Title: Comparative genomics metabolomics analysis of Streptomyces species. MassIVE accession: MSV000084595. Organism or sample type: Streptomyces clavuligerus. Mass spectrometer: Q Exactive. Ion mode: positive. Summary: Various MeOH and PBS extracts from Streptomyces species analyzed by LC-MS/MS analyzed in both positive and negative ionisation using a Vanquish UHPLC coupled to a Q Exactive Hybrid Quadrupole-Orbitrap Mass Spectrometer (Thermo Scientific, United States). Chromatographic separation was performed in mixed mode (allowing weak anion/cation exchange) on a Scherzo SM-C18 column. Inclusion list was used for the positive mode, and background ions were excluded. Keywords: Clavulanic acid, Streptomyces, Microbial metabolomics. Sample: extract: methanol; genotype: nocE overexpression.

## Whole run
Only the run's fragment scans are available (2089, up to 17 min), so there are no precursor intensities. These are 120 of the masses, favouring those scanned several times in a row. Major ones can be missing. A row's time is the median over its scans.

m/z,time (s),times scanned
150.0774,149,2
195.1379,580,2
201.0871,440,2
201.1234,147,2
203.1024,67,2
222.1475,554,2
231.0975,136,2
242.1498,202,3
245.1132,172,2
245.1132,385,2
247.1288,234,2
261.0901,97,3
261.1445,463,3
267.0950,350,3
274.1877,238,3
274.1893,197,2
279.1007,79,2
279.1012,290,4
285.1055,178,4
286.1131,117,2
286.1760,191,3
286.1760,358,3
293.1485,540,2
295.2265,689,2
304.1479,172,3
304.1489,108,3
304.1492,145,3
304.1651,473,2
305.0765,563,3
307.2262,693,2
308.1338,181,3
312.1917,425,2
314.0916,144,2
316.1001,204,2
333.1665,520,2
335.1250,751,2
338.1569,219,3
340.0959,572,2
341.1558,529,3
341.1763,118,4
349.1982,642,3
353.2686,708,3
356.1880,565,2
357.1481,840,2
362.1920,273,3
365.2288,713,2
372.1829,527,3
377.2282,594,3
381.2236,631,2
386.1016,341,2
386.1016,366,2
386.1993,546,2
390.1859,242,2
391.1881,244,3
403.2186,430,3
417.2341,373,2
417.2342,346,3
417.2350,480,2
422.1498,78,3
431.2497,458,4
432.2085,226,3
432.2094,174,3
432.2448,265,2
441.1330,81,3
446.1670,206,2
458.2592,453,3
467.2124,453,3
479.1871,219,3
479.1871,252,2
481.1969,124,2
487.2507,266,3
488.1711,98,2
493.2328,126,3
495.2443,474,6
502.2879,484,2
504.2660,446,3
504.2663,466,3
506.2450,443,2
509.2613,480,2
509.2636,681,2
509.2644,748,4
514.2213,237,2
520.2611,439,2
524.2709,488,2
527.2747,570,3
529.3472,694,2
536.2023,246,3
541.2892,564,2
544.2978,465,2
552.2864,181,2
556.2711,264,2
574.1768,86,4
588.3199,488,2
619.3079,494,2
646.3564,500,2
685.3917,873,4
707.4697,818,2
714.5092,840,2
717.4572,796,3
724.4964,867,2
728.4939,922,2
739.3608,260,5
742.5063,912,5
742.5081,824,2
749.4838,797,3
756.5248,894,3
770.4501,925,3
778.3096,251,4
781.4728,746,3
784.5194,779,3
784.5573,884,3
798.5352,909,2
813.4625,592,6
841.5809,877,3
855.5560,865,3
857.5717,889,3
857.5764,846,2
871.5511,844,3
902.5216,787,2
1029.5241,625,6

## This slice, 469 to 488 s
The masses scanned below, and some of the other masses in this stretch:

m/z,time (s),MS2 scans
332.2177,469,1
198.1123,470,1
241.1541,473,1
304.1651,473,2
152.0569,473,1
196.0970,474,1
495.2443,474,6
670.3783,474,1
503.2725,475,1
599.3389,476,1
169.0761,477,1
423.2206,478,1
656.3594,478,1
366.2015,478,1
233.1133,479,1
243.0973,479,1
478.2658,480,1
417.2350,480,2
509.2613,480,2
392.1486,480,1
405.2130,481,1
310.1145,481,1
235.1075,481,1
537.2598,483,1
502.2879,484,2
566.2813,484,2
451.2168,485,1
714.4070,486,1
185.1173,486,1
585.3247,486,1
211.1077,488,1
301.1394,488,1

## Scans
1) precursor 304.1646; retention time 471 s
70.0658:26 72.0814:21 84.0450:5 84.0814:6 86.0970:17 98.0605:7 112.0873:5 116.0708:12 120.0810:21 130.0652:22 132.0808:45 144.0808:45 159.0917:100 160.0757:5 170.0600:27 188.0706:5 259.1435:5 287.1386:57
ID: Likely tryptophylvaline, CC(C)C(NC(=O)C(N)Cc1c[nH]c2ccccc12)C(=O)O or a close isomer (C16H21N3O3, [M+H]+). Estimated probability 0.73.
Peak assignments: 287.1386 = C16H19N2O3+; 188.0706 = C11H10NO2+; 170.0600 = C11H8NO+; 160.0757 = C10H10NO+; 159.0917 = C10H11N2+; 144.0808 = C10H10N+; 132.0808 = C9H10N+; 130.0652 = C9H8N+; 120.0810 = C8H10N+; 116.0708 = C5H10NO2+; 112.0873 = C5H10N3+; 98.0605 = C5H8NO+; 86.0970 = C5H12N+; 84.0814 = C5H10N+; 84.0450 = C4H6NO+; 72.0814 = C4H10N+; 70.0658 = C4H8N+

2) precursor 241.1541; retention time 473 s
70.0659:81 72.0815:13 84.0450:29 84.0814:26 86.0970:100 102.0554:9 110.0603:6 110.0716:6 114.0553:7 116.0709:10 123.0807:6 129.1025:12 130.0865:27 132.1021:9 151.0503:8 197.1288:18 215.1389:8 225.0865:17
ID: Best ion formula, uncertain: C12H21N2O3+. The call may need more than this one scan. Estimated probability 0.60.
Peak assignments: 215.1389 = C10H19N2O3+; 197.1288 = C10H17N2O2+; 132.1021 = C6H14NO2+; 130.0865 = C6H12NO2+; 129.1025 = C6H13N2O+; 123.0807 = C8H11O+; 116.0709 = C5H10NO2+; 114.0553 = C5H8NO2+; 110.0603 = C6H8NO+; 102.0554 = C4H8NO2+; 86.0970 = C5H12N+; 84.0814 = C5H10N+; 84.0450 = C4H6NO+; 72.0815 = C4H10N+; 70.0659 = C4H8N+

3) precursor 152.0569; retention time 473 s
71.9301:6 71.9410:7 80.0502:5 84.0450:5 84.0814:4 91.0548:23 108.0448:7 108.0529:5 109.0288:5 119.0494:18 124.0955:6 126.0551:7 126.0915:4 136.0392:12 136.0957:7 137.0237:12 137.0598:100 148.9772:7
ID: Fragments with one fitting formula: 136.0392 C7H6NO2+, 108.0448 C6H6NO+.

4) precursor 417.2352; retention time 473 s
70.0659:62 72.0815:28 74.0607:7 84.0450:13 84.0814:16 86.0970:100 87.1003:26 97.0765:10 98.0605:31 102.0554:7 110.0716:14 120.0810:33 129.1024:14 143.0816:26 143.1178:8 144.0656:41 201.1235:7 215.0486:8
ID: Fragments with one fitting formula: 144.0656 C6H10NO3+, 143.1178 C7H15N2O+, 143.0816 C6H11N2O2+, 129.1024 C6H13N2O+, 120.0810 C8H10N+, 110.0716 C5H8N3+, 102.0554 C4H8NO2+, 98.0605 C5H8NO+, 97.0765 C5H9N2+, 86.0970 C5H12N+, 84.0814 C5H10N+, 84.0450 C4H6NO+, 74.0607 C3H8NO+, 72.0815 C4H10N+, 70.0659 C4H8N+. Commonly read as 120.0810 (phenylalanine immonium), 86.0970 (leucine or isoleucine immonium), 84.0814 (lysine or pipecolate immonium), though other structures fit.

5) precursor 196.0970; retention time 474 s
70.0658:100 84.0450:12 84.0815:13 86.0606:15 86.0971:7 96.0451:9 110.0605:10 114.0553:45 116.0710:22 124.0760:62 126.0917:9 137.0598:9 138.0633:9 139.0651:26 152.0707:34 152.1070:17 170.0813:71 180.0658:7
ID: Ion formula C10H14NO3+; adduct and structure open. Estimated probability 0.99.
Peak assignments: 180.0658 = C9H10NO3+; 170.0813 = C8H12NO3+; 152.1070 = C9H14NO+; 152.0707 = C8H10NO2+; 137.0598 = C8H9O2+; 126.0917 = C7H12NO+; 124.0760 = C7H10NO+; 116.0710 = C5H10NO2+; 114.0553 = C5H8NO2+; 110.0605 = C6H8NO+; 96.0451 = C5H6NO+; 86.0606 = C4H8NO+; 84.0815 = C5H10N+; 84.0450 = C4H6NO+; 70.0658 = C4H8N+

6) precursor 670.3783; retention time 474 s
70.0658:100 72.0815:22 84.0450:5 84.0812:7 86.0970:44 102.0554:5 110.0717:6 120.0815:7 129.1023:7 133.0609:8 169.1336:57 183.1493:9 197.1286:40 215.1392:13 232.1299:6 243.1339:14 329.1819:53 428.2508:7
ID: Fragments with one fitting formula: 169.1336 C9H17N2O+, 129.1023 C6H13N2O+, 120.0815 C8H10N+, 110.0717 C5H8N3+, 86.0970 C5H12N+, 84.0812 C5H10N+, 72.0815 C4H10N+, 70.0658 C4H8N+. Commonly read as 86.0970 (leucine or isoleucine immonium), 70.0658 (proline immonium), though other structures fit.

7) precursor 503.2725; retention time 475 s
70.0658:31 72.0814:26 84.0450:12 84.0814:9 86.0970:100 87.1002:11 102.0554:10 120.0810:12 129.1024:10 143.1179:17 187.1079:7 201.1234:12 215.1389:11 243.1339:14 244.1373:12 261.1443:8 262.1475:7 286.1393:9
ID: Likely formula C22H38N4O9 ([M+H]+, ion C22H39N4O9+). Estimated probability 0.71.
Possible structures for C22H38N4O9 [M+H]+ (probability): CC(C)CC(N)C(=O)NC(CCC(=O)O)C(=O)NC(CCC(=O)O)C(=O)NC(CC(C)C)C(=O)O, p=13%; none of these, p=87%
Peak assignments: 286.1393 = C12H20N3O5+; 261.1443 = C11H21N2O5+; 243.1339 = C11H19N2O4+; 215.1389 = C10H19N2O3+; 201.1234 = C9H17N2O3+; 187.1079 = C8H15N2O3+; 143.1179 = C7H15N2O+; 129.1024 = C6H13N2O+; 120.0810 = C8H10N+; 102.0554 = C4H8NO2+; 86.0970 = C5H12N+; 84.0814 = C5H10N+; 84.0450 = C4H6NO+; 72.0814 = C4H10N+; 70.0658 = C4H8N+

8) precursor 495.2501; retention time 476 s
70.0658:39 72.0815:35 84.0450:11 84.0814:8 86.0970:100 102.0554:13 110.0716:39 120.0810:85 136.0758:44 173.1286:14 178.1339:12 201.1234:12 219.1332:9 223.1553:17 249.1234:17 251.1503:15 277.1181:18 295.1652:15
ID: Fragments with one fitting formula: 173.1286 C8H17N2O2+, 136.0758 C8H10NO+, 120.0810 C8H10N+, 110.0716 C5H8N3+, 102.0554 C4H8NO2+, 86.0970 C5H12N+, 84.0814 C5H10N+, 84.0450 C4H6NO+, 72.0815 C4H10N+, 70.0658 C4H8N+. Commonly read as 136.0758 (tyrosine immonium), 120.0810 (phenylalanine immonium), 110.0716 (histidine immonium), though other structures fit.

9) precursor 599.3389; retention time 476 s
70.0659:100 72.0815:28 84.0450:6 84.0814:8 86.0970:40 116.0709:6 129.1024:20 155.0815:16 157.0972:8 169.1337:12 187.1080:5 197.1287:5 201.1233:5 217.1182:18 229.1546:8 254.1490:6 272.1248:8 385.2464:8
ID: Best ion formula, uncertain: C27H47N6O9+. Estimated probability 0.67.
Peak assignments: 272.1248 = C11H18N3O5+; 229.1546 = C11H21N2O3+; 217.1182 = C9H17N2O4+; 201.1233 = C9H17N2O3+; 197.1287 = C10H17N2O2+; 187.1080 = C8H15N2O3+; 169.1337 = C9H17N2O+; 157.0972 = C7H13N2O2+; 155.0815 = C7H11N2O2+; 129.1024 = C6H13N2O+; 116.0709 = C5H10NO2+; 86.0970 = C5H12N+; 84.0814 = C5H10N+; 84.0450 = C4H6NO+; 72.0815 = C4H10N+; 70.0659 = C4H8N+

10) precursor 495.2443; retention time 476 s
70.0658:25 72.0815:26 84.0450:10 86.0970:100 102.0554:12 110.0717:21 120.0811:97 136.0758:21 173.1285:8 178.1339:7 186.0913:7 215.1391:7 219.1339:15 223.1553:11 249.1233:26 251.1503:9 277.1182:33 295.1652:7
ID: Likely formula C23H34N4O8 ([M+H]+, ion C23H35N4O8+). Estimated probability 0.76.
Peak assignments: 295.1652 = C15H23N2O4+; 277.1182 = C14H17N2O4+; 249.1233 = C13H17N2O3+; 219.1339 = C9H19N2O4+; 215.1391 = C10H19N2O3+; 186.0913 = C12H12NO+; 178.1339 = C10H16N3+; 173.1285 = C8H17N2O2+; 136.0758 = C8H10NO+; 120.0811 = C8H10N+; 110.0717 = C5H8N3+; 102.0554 = C4H8NO2+; 86.0970 = C5H12N+; 84.0450 = C4H6NO+; 72.0815 = C4H10N+; 70.0658 = C4H8N+

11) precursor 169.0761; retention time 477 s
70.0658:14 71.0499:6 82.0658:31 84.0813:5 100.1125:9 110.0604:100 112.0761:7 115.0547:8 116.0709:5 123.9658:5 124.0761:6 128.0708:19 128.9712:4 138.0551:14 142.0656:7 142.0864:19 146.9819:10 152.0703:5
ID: Best ion formula, uncertain: C11H9N2+. The call may need more than this one scan. Some main peaks are unassigned, so the spectrum may be mixed.

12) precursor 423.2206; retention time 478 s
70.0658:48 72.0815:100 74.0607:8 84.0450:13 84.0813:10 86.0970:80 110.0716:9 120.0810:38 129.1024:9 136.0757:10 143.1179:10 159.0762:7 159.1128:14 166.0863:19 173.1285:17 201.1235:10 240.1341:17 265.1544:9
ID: Fragments with one fitting formula: 173.1285 C8H17N2O2+, 159.1128 C7H15N2O2+, 159.0762 C6H11N2O3+, 143.1179 C7H15N2O+, 136.0757 C8H10NO+, 129.1024 C6H13N2O+, 120.0810 C8H10N+, 110.0716 C5H8N3+, 86.0970 C5H12N+, 84.0813 C5H10N+, 84.0450 C4H6NO+, 74.0607 C3H8NO+, 72.0815 C4H10N+, 70.0658 C4H8N+. Commonly read as 120.0810 (phenylalanine immonium), 86.0970 (leucine or isoleucine immonium), 70.0658 (proline immonium), though other structures fit.

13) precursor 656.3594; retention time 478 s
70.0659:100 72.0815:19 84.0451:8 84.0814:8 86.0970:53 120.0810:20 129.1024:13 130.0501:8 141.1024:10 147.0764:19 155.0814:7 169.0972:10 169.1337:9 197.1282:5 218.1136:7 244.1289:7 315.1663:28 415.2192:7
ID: Fragments with one fitting formula: 169.1337 C9H17N2O+, 169.0972 C8H13N2O2+, 155.0814 C7H11N2O2+, 147.0764 C5H11N2O3+, 141.1024 C7H13N2O+, 130.0501 C5H8NO3+, 129.1024 C6H13N2O+, 120.0810 C8H10N+, 86.0970 C5H12N+, 84.0814 C5H10N+, 84.0451 C4H6NO+, 72.0815 C4H10N+, 70.0659 C4H8N+. Commonly read as 120.0810 (phenylalanine immonium), 86.0970 (leucine or isoleucine immonium), 70.0659 (proline immonium), though other structures fit.

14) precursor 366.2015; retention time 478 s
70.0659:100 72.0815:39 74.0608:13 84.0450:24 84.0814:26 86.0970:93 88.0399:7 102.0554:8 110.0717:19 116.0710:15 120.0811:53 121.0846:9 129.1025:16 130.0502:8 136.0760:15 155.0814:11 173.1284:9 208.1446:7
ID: Likely formula C18H27N3O5 ([M+H]+, ion C18H28N3O5+). Estimated probability 0.97.
Possible structures for C18H27N3O5 [M+H]+ (probability): Ser-Leu-Phe, CC(C)CC(NC(=O)C(N)CO)C(=O)NC(Cc1ccccc1)C(=O)O, p=6%; Leu-Ser-Phe, CC(C)CC(N)C(=O)NC(CO)C(=O)NC(Cc1ccccc1)C(=O)O, p=4%; none of these, p=90%
Peak assignments: 208.1446 = C11H18N3O+; 173.1284 = C8H17N2O2+; 155.0814 = C7H11N2O2+; 136.0760 = C8H10NO+; 130.0502 = C5H8NO3+; 129.1025 = C6H13N2O+; 120.0811 = C8H10N+; 116.0710 = C5H10NO2+; 110.0717 = C5H8N3+; 102.0554 = C4H8NO2+; 88.0399 = C3H6NO2+; 86.0970 = C5H12N+; 84.0814 = C5H10N+; 84.0450 = C4H6NO+; 74.0608 = C3H8NO+; 72.0815 = C4H10N+; 70.0659 = C4H8N+

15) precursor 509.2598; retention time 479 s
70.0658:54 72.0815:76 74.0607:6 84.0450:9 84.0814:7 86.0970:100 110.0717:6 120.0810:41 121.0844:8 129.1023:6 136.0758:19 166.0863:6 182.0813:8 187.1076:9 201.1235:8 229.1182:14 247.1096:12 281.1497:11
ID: Best ion formula, uncertain: C24H37N4O8+. Estimated probability 0.67.
Peak assignments: 281.1497 = C14H21N2O4+; 229.1182 = C10H17N2O4+; 201.1235 = C9H17N2O3+; 187.1076 = C8H15N2O3+; 182.0813 = C9H12NO3+; 166.0863 = C9H12NO2+; 136.0758 = C8H10NO+; 129.1023 = C6H13N2O+; 120.0810 = C8H10N+; 110.0717 = C5H8N3+; 86.0970 = C5H12N+; 84.0814 = C5H10N+; 84.0450 = C4H6NO+; 74.0607 = C3H8NO+; 72.0815 = C4H10N+; 70.0658 = C4H8N+

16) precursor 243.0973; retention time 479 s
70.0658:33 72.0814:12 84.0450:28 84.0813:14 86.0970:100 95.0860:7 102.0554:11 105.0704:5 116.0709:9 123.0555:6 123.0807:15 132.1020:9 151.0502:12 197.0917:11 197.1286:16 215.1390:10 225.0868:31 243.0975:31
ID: Likely formula C10H14N2O5 ([M+H]+, ion C10H15N2O5+). Estimated probability 0.76. Likely class: Carboxylic acids and derivatives.
Peak assignments: 243.0975 = precursor; 225.0868 = C10H13N2O4+; 197.0917 = C9H13N2O3+; 151.0502 = C7H7N2O2+; 123.0807 = C8H11O+; 123.0555 = C6H7N2O+; 116.0709 = C5H10NO2+; 105.0704 = C8H9+; 102.0554 = C4H8NO2+; 95.0860 = C7H11+; 86.0970 = C5H12N+; 84.0813 = C5H10N+; 84.0450 = C4H6NO+; 72.0814 = C4H10N+; 70.0658 = C4H8N+

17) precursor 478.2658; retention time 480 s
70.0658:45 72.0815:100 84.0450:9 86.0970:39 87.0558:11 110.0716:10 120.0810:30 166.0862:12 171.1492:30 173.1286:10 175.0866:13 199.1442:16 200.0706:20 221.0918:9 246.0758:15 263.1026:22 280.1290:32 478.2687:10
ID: Ranked ion formulas (unconfirmed): C23H36N5O6+, score 0.17. Fragments with one fitting formula: 173.1286 C8H17N2O2+, 171.1492 C9H19N2O+, 120.0810 C8H10N+, 110.0716 C5H8N3+, 87.0558 C3H7N2O+, 86.0970 C5H12N+, 84.0450 C4H6NO+, 72.0815 C4H10N+, 70.0658 C4H8N+. Commonly read as 120.0810 (phenylalanine immonium), 86.0970 (leucine or isoleucine immonium), 70.0658 (proline immonium), though other structures fit.

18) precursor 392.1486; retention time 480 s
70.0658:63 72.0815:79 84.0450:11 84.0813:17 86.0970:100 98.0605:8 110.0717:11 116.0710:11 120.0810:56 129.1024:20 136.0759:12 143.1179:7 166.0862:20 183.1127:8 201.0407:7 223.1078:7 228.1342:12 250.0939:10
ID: Ranked ion formulas (unconfirmed): C15H26N3O7S+, score 0.37. Fragments with one fitting formula: 143.1179 C7H15N2O+, 136.0759 C8H10NO+, 129.1024 C6H13N2O+, 120.0810 C8H10N+, 116.0710 C5H10NO2+, 110.0717 C5H8N3+, 98.0605 C5H8NO+, 86.0970 C5H12N+, 84.0813 C5H10N+, 84.0450 C4H6NO+, 72.0815 C4H10N+, 70.0658 C4H8N+. Commonly read as 120.0810 (phenylalanine immonium), 86.0970 (leucine or isoleucine immonium), 84.0813 (lysine or pipecolate immonium), though other structures fit.

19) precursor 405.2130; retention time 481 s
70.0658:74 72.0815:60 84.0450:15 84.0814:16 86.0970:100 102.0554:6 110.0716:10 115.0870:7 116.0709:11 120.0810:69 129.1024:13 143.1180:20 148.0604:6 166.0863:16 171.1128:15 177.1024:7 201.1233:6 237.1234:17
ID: Best ion formula, uncertain: C20H29N4O5+. This ion alone may not settle the call. Estimated probability 0.68.
Peak assignments: 237.1234 = C12H17N2O3+; 201.1233 = C9H17N2O3+; 177.1024 = C10H13N2O+; 171.1128 = C8H15N2O2+; 166.0863 = C9H12NO2+; 148.0604 = C5H10NO4+; 143.1180 = C7H15N2O+; 129.1024 = C6H13N2O+; 120.0810 = C8H10N+; 116.0709 = C5H10NO2+; 115.0870 = C5H11N2O+; 110.0716 = C5H8N3+; 102.0554 = C4H8NO2+; 86.0970 = C5H12N+; 84.0814 = C5H10N+; 84.0450 = C4H6NO+; 72.0815 = C4H10N+; 70.0658 = C4H8N+

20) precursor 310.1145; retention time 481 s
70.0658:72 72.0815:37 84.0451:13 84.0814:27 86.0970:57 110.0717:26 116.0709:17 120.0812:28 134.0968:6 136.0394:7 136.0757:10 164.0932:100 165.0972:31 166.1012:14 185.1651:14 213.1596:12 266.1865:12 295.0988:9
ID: [M+H]+ of C12H15N5O5; best candidate, uncertain: CN(C)c1ncnc2c1ncn2C1OC(C(=O)O)C(O)C1O. This scan alone may not settle the call. Estimated probability 0.62.
Possible structures for C12H15N5O5 [M+H]+ (probability): CN(C)c1ncnc2c1ncn2C1OC(C(=O)O)C(O)C1O, p=62%; none of these, p=38%
Peak assignments: 164.0932 = C7H10N5+; 136.0757 = C8H10NO+; 136.0394 = C7H6NO2+; 134.0968 = C9H12N+; 120.0812 = C8H10N+; 116.0709 = C5H10NO2+; 110.0717 = C5H8N3+; 86.0970 = C5H12N+; 84.0814 = C5H10N+; 84.0451 = C4H6NO+; 72.0815 = C4H10N+; 70.0658 = C4H8N+

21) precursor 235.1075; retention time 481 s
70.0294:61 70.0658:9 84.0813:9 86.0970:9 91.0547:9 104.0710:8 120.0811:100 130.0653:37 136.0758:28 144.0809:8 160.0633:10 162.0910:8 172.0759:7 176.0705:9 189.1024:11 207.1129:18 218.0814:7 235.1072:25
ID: Likely formula C12H14N2O3 ([M+H]+, ion C12H15N2O3+). Estimated probability 0.88.
Possible structures for C12H14N2O3 [M+H]+ (probability): CC(=N)C(=O)NC(Cc1ccccc1)C(=O)O (in silico), p=6%; NC=CC(=O)NC(Cc1ccccc1)C(=O)O (in silico), p=5%; none of these, p=89%
Peak assignments: 235.1072 = precursor; 218.0814 = C12H12NO3+; 207.1129 = C11H15N2O2+; 189.1024 = C11H13N2O+; 176.0705 = C10H10NO2+; 172.0759 = C11H10NO+; 162.0910 = C10H12NO+; 144.0809 = C10H10N+; 136.0758 = C8H10NO+; 130.0653 = C9H8N+; 120.0811 = C8H10N+; 104.0710 = C4H10NO2+; 91.0547 = C7H7+; 84.0813 = C5H10N+; 70.0658 = C4H8N+; 70.0294 = C3H4NO+

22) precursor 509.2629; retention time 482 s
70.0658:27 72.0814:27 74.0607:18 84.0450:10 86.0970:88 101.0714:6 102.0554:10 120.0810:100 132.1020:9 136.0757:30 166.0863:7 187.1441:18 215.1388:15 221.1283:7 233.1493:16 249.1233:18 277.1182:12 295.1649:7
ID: Best ion formula, uncertain: C24H37N4O8+. Estimated probability 0.67.
Peak assignments: 295.1649 = C15H23N2O4+; 277.1182 = C14H17N2O4+; 249.1233 = C13H17N2O3+; 233.1493 = C10H21N2O4+; 221.1283 = C12H17N2O2+; 215.1388 = C10H19N2O3+; 187.1441 = C9H19N2O2+; 166.0863 = C9H12NO2+; 136.0757 = C8H10NO+; 132.1020 = C6H14NO2+; 120.0810 = C8H10N+; 102.0554 = C4H8NO2+; 101.0714 = C4H9N2O+; 86.0970 = C5H12N+; 84.0450 = C4H6NO+; 74.0607 = C3H8NO+; 72.0814 = C4H10N+; 70.0658 = C4H8N+

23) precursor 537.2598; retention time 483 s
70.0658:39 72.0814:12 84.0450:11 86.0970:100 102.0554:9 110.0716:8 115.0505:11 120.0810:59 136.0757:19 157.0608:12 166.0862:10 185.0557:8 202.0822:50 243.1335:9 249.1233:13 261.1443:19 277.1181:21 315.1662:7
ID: Fragments with one fitting formula: 157.0608 C6H9N2O3+, 136.0757 C8H10NO+, 120.0810 C8H10N+, 115.0505 C4H7N2O2+, 110.0716 C5H8N3+, 102.0554 C4H8NO2+, 86.0970 C5H12N+, 84.0450 C4H6NO+, 72.0814 C4H10N+, 70.0658 C4H8N+. Commonly read as 136.0757 (tyrosine immonium), 120.0810 (phenylalanine immonium), 86.0970 (leucine or isoleucine immonium), though other structures fit.

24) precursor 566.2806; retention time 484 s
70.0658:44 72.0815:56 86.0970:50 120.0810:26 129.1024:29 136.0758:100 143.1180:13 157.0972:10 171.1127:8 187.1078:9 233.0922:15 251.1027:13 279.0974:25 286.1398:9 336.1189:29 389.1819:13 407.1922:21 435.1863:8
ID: Likely formula C26H39N5O9 ([M+H]+, ion C26H40N5O9+). Estimated probability 0.93.
Peak assignments: 407.1922 = C19H27N4O6+; 336.1189 = C15H18N3O6+; 286.1398 = C12H20N3O5+; 279.0974 = C13H15N2O5+; 251.1027 = C12H15N2O4+; 233.0922 = C12H13N2O3+; 187.1078 = C8H15N2O3+; 171.1127 = C8H15N2O2+; 157.0972 = C7H13N2O2+; 143.1180 = C7H15N2O+; 136.0758 = C8H10NO+; 129.1024 = C6H13N2O+; 120.0810 = C8H10N+; 86.0970 = C5H12N+; 72.0815 = C4H10N+; 70.0658 = C4H8N+

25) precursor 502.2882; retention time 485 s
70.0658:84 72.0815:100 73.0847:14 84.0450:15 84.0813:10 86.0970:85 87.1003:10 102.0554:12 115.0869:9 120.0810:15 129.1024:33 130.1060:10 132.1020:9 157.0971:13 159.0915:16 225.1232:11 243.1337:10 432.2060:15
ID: Fragments with one fitting formula: 159.0915 C10H11N2+, 157.0971 C7H13N2O2+, 132.1020 C6H14NO2+, 129.1024 C6H13N2O+, 120.0810 C8H10N+, 115.0869 C5H11N2O+, 102.0554 C4H8NO2+, 86.0970 C5H12N+, 84.0813 C5H10N+, 84.0450 C4H6NO+, 72.0815 C4H10N+, 70.0658 C4H8N+. Commonly read as 159.0915 (tryptophan immonium), 120.0810 (phenylalanine immonium), 86.0970 (leucine or isoleucine immonium), though other structures fit.

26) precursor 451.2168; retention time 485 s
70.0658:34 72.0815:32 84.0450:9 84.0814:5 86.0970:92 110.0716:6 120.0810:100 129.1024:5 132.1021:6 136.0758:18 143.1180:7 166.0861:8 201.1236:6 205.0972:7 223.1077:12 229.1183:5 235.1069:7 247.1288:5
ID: Likely formula C21H30N4O7 ([M+H]+, ion C21H31N4O7+). Estimated probability 0.94. Likely class: Polypeptides.
Possible structures for C21H30N4O7 [M+H]+ (probability): CCC(C)C(NC(=O)C(CC(=O)O)NC(=O)CNC(=O)C(N)Cc1ccccc1)C(=O)O (in silico), p=12%; CC(C)CC(NC(=O)C(CC(=O)O)NC(=O)CNC(=O)C(N)Cc1ccccc1)C(=O)O (in silico), p=3%; none of these, p=85%
Peak assignments: 247.1288 = C10H19N2O5+; 229.1183 = C10H17N2O4+; 223.1077 = C11H15N2O3+; 205.0972 = C11H13N2O2+; 201.1236 = C9H17N2O3+; 166.0861 = C9H12NO2+; 143.1180 = C7H15N2O+; 136.0758 = C8H10NO+; 132.1021 = C6H14NO2+; 129.1024 = C6H13N2O+; 120.0810 = C8H10N+; 110.0716 = C5H8N3+; 86.0970 = C5H12N+; 84.0814 = C5H10N+; 84.0450 = C4H6NO+; 72.0815 = C4H10N+; 70.0658 = C4H8N+

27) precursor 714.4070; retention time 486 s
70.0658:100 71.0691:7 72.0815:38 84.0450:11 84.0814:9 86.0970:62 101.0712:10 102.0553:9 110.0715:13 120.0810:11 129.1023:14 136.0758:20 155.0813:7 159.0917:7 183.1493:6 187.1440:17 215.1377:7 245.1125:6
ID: Fragments with one fitting formula: 159.0917 C10H11N2+, 136.0758 C8H10NO+, 129.1023 C6H13N2O+, 120.0810 C8H10N+, 110.0715 C5H8N3+, 102.0553 C4H8NO2+, 101.0712 C4H9N2O+, 86.0970 C5H12N+, 84.0814 C5H10N+, 84.0450 C4H6NO+, 72.0815 C4H10N+, 70.0658 C4H8N+. Commonly read as 136.0758 (tyrosine immonium), 86.0970 (leucine or isoleucine immonium), 70.0658 (proline immonium), though other structures fit.

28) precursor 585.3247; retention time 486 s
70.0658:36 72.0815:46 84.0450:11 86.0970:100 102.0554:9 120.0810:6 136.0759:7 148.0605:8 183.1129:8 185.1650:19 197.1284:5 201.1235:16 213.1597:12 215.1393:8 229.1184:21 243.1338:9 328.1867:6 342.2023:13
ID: Best ion formula, uncertain: C26H45N6O9+. This ion alone may not settle the call. Estimated probability 0.72.
Peak assignments: 342.2023 = C16H28N3O5+; 328.1867 = C15H26N3O5+; 243.1338 = C11H19N2O4+; 229.1184 = C10H17N2O4+; 215.1393 = C10H19N2O3+; 213.1597 = C11H21N2O2+; 201.1235 = C9H17N2O3+; 197.1284 = C10H17N2O2+; 185.1650 = C10H21N2O+; 183.1129 = C9H15N2O2+; 148.0605 = C5H10NO4+; 136.0759 = C8H10NO+; 120.0810 = C8H10N+; 102.0554 = C4H8NO2+; 86.0970 = C5H12N+; 84.0450 = C4H6NO+; 72.0815 = C4H10N+; 70.0658 = C4H8N+

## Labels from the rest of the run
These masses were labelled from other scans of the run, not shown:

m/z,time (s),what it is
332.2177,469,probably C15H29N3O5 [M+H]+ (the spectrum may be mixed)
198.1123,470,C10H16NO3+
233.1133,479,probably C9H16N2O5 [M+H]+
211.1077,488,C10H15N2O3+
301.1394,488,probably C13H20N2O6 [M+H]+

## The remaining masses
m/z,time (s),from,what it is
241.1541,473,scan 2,tentatively C12H21N2O3+
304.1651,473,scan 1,"likely tryptophylvaline or an isomer, C16H21N3O3 [M+H]+"
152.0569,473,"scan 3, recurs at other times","unlabelled (perhaps background, or a peak's tail)"
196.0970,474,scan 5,C10H14NO3+
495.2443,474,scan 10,probably C23H34N4O8 [M+H]+
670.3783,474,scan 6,unlabelled
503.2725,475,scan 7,probably C22H38N4O9 [M+H]+
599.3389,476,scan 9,tentatively C27H47N6O9+
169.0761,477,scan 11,tentatively C11H9N2+ (the spectrum may be mixed)
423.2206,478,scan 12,unlabelled
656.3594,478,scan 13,unlabelled
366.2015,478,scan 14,probably C18H27N3O5 [M+H]+
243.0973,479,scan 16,probably C10H14N2O5 [M+H]+
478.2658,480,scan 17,unlabelled
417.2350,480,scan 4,unlabelled
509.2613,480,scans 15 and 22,tentatively C24H37N4O8+
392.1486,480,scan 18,unlabelled
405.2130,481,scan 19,tentatively C20H29N4O5+
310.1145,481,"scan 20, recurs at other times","tentatively CN(C)c1ncnc2c1ncn2C1OC(C(=O)O)C(O)C1O, C12H15N5O5 [M+H]+ (perhaps background, or a peak's tail)"
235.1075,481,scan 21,probably C12H14N2O3 [M+H]+
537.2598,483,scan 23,unlabelled
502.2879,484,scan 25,unlabelled
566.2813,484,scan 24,probably C26H39N5O9 [M+H]+
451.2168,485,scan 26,probably C21H30N4O7 [M+H]+
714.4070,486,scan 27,unlabelled
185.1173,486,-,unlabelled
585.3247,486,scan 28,tentatively C26H45N6O9+